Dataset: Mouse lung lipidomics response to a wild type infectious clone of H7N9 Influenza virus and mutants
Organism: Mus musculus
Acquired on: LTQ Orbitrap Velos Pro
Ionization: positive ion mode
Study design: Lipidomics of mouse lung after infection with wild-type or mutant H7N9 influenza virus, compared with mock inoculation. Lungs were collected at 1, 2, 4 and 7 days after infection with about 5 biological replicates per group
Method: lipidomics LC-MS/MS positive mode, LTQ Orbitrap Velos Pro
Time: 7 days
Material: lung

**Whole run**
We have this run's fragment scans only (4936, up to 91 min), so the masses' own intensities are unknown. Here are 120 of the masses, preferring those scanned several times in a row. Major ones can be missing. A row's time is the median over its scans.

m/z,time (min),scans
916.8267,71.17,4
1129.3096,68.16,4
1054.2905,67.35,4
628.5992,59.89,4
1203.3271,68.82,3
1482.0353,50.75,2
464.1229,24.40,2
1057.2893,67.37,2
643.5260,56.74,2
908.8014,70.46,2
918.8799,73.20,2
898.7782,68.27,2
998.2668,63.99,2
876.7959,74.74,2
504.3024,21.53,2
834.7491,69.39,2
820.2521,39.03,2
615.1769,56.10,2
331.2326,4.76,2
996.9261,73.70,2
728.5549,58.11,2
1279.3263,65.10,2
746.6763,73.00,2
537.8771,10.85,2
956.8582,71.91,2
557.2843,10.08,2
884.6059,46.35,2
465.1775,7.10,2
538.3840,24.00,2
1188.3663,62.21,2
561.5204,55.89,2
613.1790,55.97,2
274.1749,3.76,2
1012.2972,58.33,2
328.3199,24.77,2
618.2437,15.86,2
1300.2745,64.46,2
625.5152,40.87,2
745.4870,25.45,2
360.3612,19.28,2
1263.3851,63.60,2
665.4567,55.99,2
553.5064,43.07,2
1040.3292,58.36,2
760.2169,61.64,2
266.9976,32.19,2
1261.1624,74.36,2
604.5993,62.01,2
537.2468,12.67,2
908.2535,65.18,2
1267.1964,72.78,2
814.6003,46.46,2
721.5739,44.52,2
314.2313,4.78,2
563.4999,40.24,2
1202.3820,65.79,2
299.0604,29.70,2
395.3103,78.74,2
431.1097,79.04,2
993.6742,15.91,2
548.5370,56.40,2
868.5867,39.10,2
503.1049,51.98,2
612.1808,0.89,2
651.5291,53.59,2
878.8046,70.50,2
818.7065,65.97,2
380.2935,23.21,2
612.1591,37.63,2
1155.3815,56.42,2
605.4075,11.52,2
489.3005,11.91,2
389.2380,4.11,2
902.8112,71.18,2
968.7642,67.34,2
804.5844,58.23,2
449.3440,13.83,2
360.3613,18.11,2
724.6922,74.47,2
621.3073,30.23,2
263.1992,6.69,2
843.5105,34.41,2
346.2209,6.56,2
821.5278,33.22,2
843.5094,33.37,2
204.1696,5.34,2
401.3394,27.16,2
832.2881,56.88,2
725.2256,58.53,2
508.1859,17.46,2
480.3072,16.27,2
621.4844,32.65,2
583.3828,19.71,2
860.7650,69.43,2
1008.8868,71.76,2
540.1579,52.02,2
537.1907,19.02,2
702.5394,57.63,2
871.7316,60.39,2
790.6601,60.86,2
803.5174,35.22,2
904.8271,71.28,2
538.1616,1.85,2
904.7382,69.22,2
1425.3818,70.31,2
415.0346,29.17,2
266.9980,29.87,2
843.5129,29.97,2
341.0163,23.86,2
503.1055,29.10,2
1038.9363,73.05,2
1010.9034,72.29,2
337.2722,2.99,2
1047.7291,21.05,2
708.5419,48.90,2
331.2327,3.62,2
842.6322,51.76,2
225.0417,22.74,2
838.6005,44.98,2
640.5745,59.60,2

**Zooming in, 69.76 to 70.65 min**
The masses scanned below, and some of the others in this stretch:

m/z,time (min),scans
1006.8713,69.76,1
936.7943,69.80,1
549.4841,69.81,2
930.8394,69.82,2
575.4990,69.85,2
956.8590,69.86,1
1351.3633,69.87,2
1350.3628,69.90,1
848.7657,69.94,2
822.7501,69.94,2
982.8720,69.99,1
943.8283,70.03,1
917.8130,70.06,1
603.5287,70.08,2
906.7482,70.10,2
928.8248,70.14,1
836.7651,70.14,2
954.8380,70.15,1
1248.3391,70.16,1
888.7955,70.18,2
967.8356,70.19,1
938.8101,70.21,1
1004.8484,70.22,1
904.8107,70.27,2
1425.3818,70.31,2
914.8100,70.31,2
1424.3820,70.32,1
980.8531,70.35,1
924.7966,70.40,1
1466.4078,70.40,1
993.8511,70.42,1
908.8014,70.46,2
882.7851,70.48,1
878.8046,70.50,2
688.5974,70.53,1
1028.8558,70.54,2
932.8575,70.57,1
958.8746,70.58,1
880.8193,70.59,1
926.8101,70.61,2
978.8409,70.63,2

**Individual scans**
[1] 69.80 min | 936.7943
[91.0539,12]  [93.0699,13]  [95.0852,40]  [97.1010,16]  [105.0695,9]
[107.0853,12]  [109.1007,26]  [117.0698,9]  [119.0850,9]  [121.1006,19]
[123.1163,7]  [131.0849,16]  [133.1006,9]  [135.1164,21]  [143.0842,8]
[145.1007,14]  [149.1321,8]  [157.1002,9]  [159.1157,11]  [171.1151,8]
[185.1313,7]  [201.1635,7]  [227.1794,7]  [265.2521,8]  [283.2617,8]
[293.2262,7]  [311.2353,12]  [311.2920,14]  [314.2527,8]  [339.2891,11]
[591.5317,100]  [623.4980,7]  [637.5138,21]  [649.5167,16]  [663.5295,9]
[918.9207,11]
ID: Lipid: TG 57:7 (C60H102O6, [M+NH4]+).
Annotated peaks:
m/z 91.0539 C7H7+
m/z 93.0699 C7H9+
m/z 95.0852 C7H11+
m/z 97.1010 C7H13+
m/z 105.0695 C8H9+
m/z 107.0853 C8H11+
m/z 109.1007 C8H13+
m/z 117.0698 C9H9+
m/z 119.0850 C9H11+
m/z 121.1006 C9H13+
m/z 123.1163 C9H15+
m/z 131.0849 C10H11+
m/z 133.1006 C10H13+
m/z 135.1164 C10H15+
m/z 143.0842 C11H11+
m/z 145.1007 C11H13+
m/z 149.1321 C11H17+
m/z 157.1002 C12H13+
m/z 159.1157 C12H15+
m/z 185.1313 C14H17+
m/z 201.1635 C15H21+
m/z 227.1794 C17H23+
m/z 265.2521 C18H33O+
m/z 283.2617 C18H35O2+
m/z 293.2262 C22H29+
m/z 311.2353 C22H31O+
m/z 311.2920 C20H39O2+
m/z 339.2891 C21H39O3+
m/z 591.5317 C38H71O4+
m/z 623.4980 C41H67O4+
m/z 637.5138 C42H69O4+
m/z 649.5167 C43H69O4+
m/z 663.5295 C44H71O4+

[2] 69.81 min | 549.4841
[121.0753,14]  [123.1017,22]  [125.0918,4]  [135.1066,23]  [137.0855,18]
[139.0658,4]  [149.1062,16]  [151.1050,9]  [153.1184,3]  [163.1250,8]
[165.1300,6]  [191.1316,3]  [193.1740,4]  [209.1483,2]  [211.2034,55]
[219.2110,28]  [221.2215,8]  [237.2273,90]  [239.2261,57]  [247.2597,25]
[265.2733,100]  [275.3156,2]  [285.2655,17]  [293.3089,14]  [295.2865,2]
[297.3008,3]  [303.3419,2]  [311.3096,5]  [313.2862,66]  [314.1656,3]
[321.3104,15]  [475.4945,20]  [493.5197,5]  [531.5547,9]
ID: Ion formula C35H65O4+; adduct and structure open. A better scan would help confirm this. Some main peaks are unassigned, so the spectrum may be mixed.

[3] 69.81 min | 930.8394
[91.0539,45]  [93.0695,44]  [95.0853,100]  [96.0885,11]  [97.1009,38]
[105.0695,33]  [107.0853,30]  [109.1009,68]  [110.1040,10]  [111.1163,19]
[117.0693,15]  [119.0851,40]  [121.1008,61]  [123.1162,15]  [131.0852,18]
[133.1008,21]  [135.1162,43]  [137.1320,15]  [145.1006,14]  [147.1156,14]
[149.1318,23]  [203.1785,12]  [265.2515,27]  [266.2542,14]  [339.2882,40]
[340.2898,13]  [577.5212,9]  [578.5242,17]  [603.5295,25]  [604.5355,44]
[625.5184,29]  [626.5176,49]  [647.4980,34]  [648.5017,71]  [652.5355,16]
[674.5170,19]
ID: Tentative composition C59H112NO6+. Estimated probability 0.54.
Annotated peaks:
m/z 91.0539 C7H7+
m/z 93.0695 C7H9+
m/z 95.0853 C7H11+
m/z 97.1009 C7H13+
m/z 105.0695 C8H9+
m/z 107.0853 C8H11+
m/z 109.1009 C8H13+
m/z 111.1163 C8H15+
m/z 117.0693 C9H9+
m/z 119.0851 C9H11+
m/z 121.1008 C9H13+
m/z 123.1162 C9H15+
m/z 131.0852 C10H11+
m/z 133.1008 C10H13+
m/z 135.1162 C10H15+
m/z 137.1320 C10H17+
m/z 145.1006 C11H13+
m/z 147.1156 C11H15+
m/z 149.1318 C11H17+
m/z 203.1785 C15H23+
m/z 265.2515 C18H33O+
m/z 339.2882 C21H39O3+
m/z 603.5295 C39H71O4+

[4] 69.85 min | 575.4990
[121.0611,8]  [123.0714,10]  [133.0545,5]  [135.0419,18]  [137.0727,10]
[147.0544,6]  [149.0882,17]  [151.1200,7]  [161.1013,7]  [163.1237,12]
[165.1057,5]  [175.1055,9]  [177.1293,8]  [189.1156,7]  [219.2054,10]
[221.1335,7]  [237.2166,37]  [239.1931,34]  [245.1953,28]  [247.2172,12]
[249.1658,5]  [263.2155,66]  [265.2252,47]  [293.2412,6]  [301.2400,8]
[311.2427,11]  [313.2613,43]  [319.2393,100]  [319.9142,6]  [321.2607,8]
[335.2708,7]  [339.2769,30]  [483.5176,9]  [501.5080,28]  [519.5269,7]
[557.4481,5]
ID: Ion formula C37H67O4+; adduct and structure open. A better scan would help confirm this. Some main peaks are unassigned, so the spectrum may be mixed.

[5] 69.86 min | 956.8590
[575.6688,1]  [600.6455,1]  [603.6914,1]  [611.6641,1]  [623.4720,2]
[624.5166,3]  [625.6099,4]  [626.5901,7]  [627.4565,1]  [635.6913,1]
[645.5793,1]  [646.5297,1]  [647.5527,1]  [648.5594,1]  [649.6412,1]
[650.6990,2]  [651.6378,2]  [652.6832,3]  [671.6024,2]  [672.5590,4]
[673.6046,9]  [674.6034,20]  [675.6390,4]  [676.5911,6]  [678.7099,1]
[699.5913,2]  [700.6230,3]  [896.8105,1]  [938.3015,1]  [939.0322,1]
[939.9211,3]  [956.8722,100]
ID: Ion formula C61H114NO6+; adduct and structure open. Estimated probability 0.97.
Annotated peaks:
m/z 624.5166 C37H70NO6+
m/z 625.6099 C40H81O4+
m/z 652.6832 C47H88+•
m/z 674.6034 C43H80NO4+
m/z 699.5913 C45H79O5+
m/z 700.6230 C45H82NO4+

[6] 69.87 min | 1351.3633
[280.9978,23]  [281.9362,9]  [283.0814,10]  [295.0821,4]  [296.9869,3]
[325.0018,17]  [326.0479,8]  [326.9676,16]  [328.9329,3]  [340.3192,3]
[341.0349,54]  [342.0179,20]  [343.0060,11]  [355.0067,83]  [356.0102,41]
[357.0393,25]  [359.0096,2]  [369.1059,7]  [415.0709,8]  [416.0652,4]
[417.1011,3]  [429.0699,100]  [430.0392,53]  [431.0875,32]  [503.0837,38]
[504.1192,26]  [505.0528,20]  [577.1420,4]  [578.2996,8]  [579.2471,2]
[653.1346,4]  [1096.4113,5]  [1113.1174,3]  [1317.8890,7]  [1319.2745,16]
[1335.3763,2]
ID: Likely siloxane background ion. A better scan would help confirm this. Estimated probability 0.93.

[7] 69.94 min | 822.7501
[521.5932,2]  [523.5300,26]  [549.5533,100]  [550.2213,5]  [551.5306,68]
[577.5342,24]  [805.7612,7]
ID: Tentative composition C51H100NO6+. A better scan would help confirm this.

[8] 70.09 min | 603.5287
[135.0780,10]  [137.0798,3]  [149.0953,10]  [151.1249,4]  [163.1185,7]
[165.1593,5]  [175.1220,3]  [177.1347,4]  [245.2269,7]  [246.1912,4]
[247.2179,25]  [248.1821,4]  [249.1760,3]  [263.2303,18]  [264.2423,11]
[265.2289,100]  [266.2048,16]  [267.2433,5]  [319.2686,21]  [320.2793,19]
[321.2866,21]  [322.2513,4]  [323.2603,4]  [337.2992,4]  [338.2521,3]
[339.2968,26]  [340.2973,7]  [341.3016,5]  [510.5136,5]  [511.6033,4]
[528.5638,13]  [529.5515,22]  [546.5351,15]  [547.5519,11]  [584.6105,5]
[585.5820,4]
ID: Ion formula C39H71O4+; adduct and structure open. A better scan would help confirm this. Some main peaks are unassigned, so the spectrum may be mixed.

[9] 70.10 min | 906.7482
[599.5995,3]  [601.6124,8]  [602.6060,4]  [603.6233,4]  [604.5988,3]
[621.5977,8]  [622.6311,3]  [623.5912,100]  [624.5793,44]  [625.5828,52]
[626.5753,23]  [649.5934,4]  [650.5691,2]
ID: Tentative composition C58H100NO6+. A better scan would help confirm this.

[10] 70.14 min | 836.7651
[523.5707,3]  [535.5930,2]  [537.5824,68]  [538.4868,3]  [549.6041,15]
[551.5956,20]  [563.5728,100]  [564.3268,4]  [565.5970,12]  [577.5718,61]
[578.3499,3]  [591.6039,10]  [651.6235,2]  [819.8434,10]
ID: Tentative composition C52H102NO6+. Estimated probability 0.86.
Annotated peaks:
m/z 563.5728 C38H75O2+
m/z 591.6039 C40H79O2+

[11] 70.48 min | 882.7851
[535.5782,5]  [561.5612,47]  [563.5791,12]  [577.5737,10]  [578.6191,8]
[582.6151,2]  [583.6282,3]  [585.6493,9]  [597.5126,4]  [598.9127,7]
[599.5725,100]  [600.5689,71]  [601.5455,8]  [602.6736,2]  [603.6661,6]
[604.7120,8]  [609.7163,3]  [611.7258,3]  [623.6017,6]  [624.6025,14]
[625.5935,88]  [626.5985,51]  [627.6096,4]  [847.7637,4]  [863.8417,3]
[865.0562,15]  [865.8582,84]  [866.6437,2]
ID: Tentative composition C57H104NO5+.

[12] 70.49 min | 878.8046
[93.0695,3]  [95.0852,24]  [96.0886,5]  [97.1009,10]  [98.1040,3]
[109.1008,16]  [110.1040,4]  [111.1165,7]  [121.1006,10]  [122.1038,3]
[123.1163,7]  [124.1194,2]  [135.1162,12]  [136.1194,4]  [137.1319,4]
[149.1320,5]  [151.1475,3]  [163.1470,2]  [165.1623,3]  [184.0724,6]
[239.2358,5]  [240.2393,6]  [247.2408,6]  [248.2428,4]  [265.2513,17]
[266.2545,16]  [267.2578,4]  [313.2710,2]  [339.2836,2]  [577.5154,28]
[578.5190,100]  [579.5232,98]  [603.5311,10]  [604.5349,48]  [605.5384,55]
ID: Tentative composition C55H106NO6+. What was isolated is the M+2 isotope of that ion.

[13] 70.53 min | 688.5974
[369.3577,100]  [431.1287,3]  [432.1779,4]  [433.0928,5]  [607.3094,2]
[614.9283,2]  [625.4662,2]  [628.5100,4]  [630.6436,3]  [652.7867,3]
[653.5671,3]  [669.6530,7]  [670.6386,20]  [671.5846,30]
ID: Tentative composition C47H78NO2+. Estimated probability 0.76.

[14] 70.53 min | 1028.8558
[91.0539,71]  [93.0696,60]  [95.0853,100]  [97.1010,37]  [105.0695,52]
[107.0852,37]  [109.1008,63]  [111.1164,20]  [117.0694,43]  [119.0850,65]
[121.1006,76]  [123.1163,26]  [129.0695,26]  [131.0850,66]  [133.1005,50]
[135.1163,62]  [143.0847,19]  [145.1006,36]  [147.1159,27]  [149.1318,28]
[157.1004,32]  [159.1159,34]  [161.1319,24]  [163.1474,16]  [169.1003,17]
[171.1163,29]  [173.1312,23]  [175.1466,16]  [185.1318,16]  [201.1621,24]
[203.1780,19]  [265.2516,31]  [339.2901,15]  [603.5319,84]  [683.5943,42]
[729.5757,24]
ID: Tentative composition C67H114NO6+.
Annotated peaks:
m/z 91.0539 C7H7+
m/z 93.0696 C7H9+
m/z 95.0853 C7H11+
m/z 97.1010 C7H13+
m/z 105.0695 C8H9+
m/z 107.0852 C8H11+
m/z 109.1008 C8H13+
m/z 111.1164 C8H15+
m/z 117.0694 C9H9+
m/z 119.0850 C9H11+
m/z 121.1006 C9H13+
m/z 123.1163 C9H15+
m/z 129.0695 C10H9+
m/z 131.0850 C10H11+
m/z 133.1005 C10H13+
m/z 135.1163 C10H15+
m/z 143.0847 C11H11+
m/z 145.1006 C11H13+
m/z 147.1159 C11H15+
m/z 149.1318 C11H17+
m/z 157.1004 C12H13+
m/z 159.1159 C12H15+
m/z 161.1319 C12H17+
m/z 163.1474 C12H19+
m/z 169.1003 C13H13+
m/z 171.1163 C13H15+
m/z 173.1312 C13H17+
m/z 175.1466 C13H19+
m/z 185.1318 C14H17+
m/z 201.1621 C15H21+
m/z 203.1780 C15H23+
m/z 265.2516 C18H33O+
m/z 339.2901 C24H37N+•
m/z 603.5319 C39H71O4+
m/z 683.5943 C45H79O4+
m/z 729.5757 C49H77O4+

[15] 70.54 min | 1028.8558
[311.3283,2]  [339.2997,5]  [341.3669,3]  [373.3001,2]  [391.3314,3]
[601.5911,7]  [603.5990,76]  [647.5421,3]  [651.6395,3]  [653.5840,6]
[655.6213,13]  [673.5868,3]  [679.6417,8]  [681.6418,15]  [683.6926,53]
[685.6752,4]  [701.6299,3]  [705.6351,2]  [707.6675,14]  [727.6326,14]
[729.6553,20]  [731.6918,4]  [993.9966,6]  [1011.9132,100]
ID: Tentative composition C67H114NO6+. A better scan would help confirm this.

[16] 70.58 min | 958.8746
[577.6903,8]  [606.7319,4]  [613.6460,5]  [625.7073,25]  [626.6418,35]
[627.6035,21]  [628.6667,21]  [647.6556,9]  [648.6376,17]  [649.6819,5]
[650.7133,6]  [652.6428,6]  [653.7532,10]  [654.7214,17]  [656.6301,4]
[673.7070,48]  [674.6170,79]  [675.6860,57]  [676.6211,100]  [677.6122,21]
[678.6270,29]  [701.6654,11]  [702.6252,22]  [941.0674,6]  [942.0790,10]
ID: Ion formula C61H116NO6+; adduct and structure open. Estimated probability 0.98.
Annotated peaks:
m/z 626.6418 C40H84NO3+
m/z 627.6035 C43H79O2+
m/z 649.6819 C44H89O2+
m/z 650.7133 C44H92NO+
m/z 656.6301 C44H82NO2+
m/z 674.6170 C44H82O4+•
m/z 676.6211 C43H82NO4+

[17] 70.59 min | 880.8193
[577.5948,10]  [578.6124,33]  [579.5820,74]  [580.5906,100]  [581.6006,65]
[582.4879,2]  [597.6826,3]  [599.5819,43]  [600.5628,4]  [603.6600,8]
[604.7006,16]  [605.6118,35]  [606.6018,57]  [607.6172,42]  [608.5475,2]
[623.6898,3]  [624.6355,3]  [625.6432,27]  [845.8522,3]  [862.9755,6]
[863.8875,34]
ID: Tentative composition C55H108NO6+. What was isolated is the M+2 isotope of that ion.

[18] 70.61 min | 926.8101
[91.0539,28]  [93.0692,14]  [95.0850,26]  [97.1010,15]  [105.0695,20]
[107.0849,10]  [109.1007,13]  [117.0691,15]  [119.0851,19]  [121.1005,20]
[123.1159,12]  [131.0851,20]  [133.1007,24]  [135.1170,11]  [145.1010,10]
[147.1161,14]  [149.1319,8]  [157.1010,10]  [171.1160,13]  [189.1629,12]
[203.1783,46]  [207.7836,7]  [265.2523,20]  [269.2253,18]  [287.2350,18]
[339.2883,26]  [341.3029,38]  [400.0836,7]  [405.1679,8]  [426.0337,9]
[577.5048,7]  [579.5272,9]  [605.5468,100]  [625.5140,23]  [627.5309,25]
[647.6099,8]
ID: Level 3: TG 56:5 | C59H104O6 | [M+NH4]+.
Annotated peaks:
m/z 91.0539 C7H7+
m/z 93.0692 C7H9+
m/z 95.0850 C7H11+
m/z 97.1010 C7H13+
m/z 105.0695 C8H9+
m/z 107.0849 C8H11+
m/z 109.1007 C8H13+
m/z 117.0691 C9H9+
m/z 119.0851 C9H11+
m/z 121.1005 C9H13+
m/z 123.1159 C9H15+
m/z 131.0851 C10H11+
m/z 133.1007 C10H13+
m/z 135.1170 C10H15+
m/z 145.1010 C11H13+
m/z 147.1161 C11H15+
m/z 149.1319 C11H17+
m/z 157.1010 C12H13+
m/z 171.1160 C13H15+
m/z 189.1629 C14H21+
m/z 203.1783 C15H23+
m/z 265.2523 C18H33O+
m/z 269.2253 C20H29+
m/z 287.2350 C20H31O+
m/z 339.2883 C21H39O3+
m/z 341.3029 C21H41O3+
m/z 605.5468 C39H73O4+
m/z 625.5140 C41H69O4+
m/z 627.5309 C41H71O4+
m/z 647.6099 C46H79O+

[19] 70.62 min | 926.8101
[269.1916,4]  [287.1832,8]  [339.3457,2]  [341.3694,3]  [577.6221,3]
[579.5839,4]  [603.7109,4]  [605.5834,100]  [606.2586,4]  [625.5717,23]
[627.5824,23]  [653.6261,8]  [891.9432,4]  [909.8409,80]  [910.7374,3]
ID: Tentative composition C59H108NO6+.
Annotated peaks:
m/z 287.1832 C15H27O5+
m/z 579.5839 C42H75+
m/z 605.5834 C40H77O3+
m/z 625.5717 C39H77O5+

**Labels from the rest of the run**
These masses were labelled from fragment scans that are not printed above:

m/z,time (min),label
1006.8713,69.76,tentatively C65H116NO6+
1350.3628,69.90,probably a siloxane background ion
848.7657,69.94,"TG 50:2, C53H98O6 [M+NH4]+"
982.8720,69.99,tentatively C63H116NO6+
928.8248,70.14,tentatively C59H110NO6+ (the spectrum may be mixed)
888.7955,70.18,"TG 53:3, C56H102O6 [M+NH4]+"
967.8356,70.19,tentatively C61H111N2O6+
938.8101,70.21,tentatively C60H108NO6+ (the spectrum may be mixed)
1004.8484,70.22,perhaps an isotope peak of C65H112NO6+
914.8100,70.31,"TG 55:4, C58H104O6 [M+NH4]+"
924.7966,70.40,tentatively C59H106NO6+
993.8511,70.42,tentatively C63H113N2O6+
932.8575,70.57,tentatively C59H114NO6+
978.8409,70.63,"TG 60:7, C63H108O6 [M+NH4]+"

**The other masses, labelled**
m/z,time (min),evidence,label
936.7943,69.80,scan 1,"TG 57:7, C60H102O6 [M+NH4]+"
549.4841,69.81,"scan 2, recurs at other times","probably C35H65O4+ (the spectrum may be mixed) (perhaps background, or a peak's tail)"
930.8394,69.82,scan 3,tentatively C59H112NO6+
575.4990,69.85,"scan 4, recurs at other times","probably C37H67O4+ (the spectrum may be mixed) (perhaps background, or a peak's tail)"
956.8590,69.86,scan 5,C61H114NO6+
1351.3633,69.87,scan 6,probably a siloxane background ion
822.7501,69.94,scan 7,tentatively C51H100NO6+
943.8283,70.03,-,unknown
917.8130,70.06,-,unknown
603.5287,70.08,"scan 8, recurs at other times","probably C39H71O4+ (the spectrum may be mixed) (perhaps background, or a peak's tail)"
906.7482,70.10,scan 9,tentatively C58H100NO6+
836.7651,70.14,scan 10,tentatively C52H102NO6+
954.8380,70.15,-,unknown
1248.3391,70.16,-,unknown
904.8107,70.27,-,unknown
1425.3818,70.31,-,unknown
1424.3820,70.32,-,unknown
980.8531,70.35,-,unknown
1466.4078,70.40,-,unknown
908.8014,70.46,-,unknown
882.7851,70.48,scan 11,tentatively C57H104NO5+
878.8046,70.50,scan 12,perhaps an isotope peak of C55H106NO6+
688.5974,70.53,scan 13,tentatively C47H78NO2+
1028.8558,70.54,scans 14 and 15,tentatively C67H114NO6+
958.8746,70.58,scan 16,C61H116NO6+
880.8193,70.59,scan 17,perhaps an isotope peak of C55H108NO6+
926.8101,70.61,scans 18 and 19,"TG 56:5, C59H104O6 [M+NH4]+"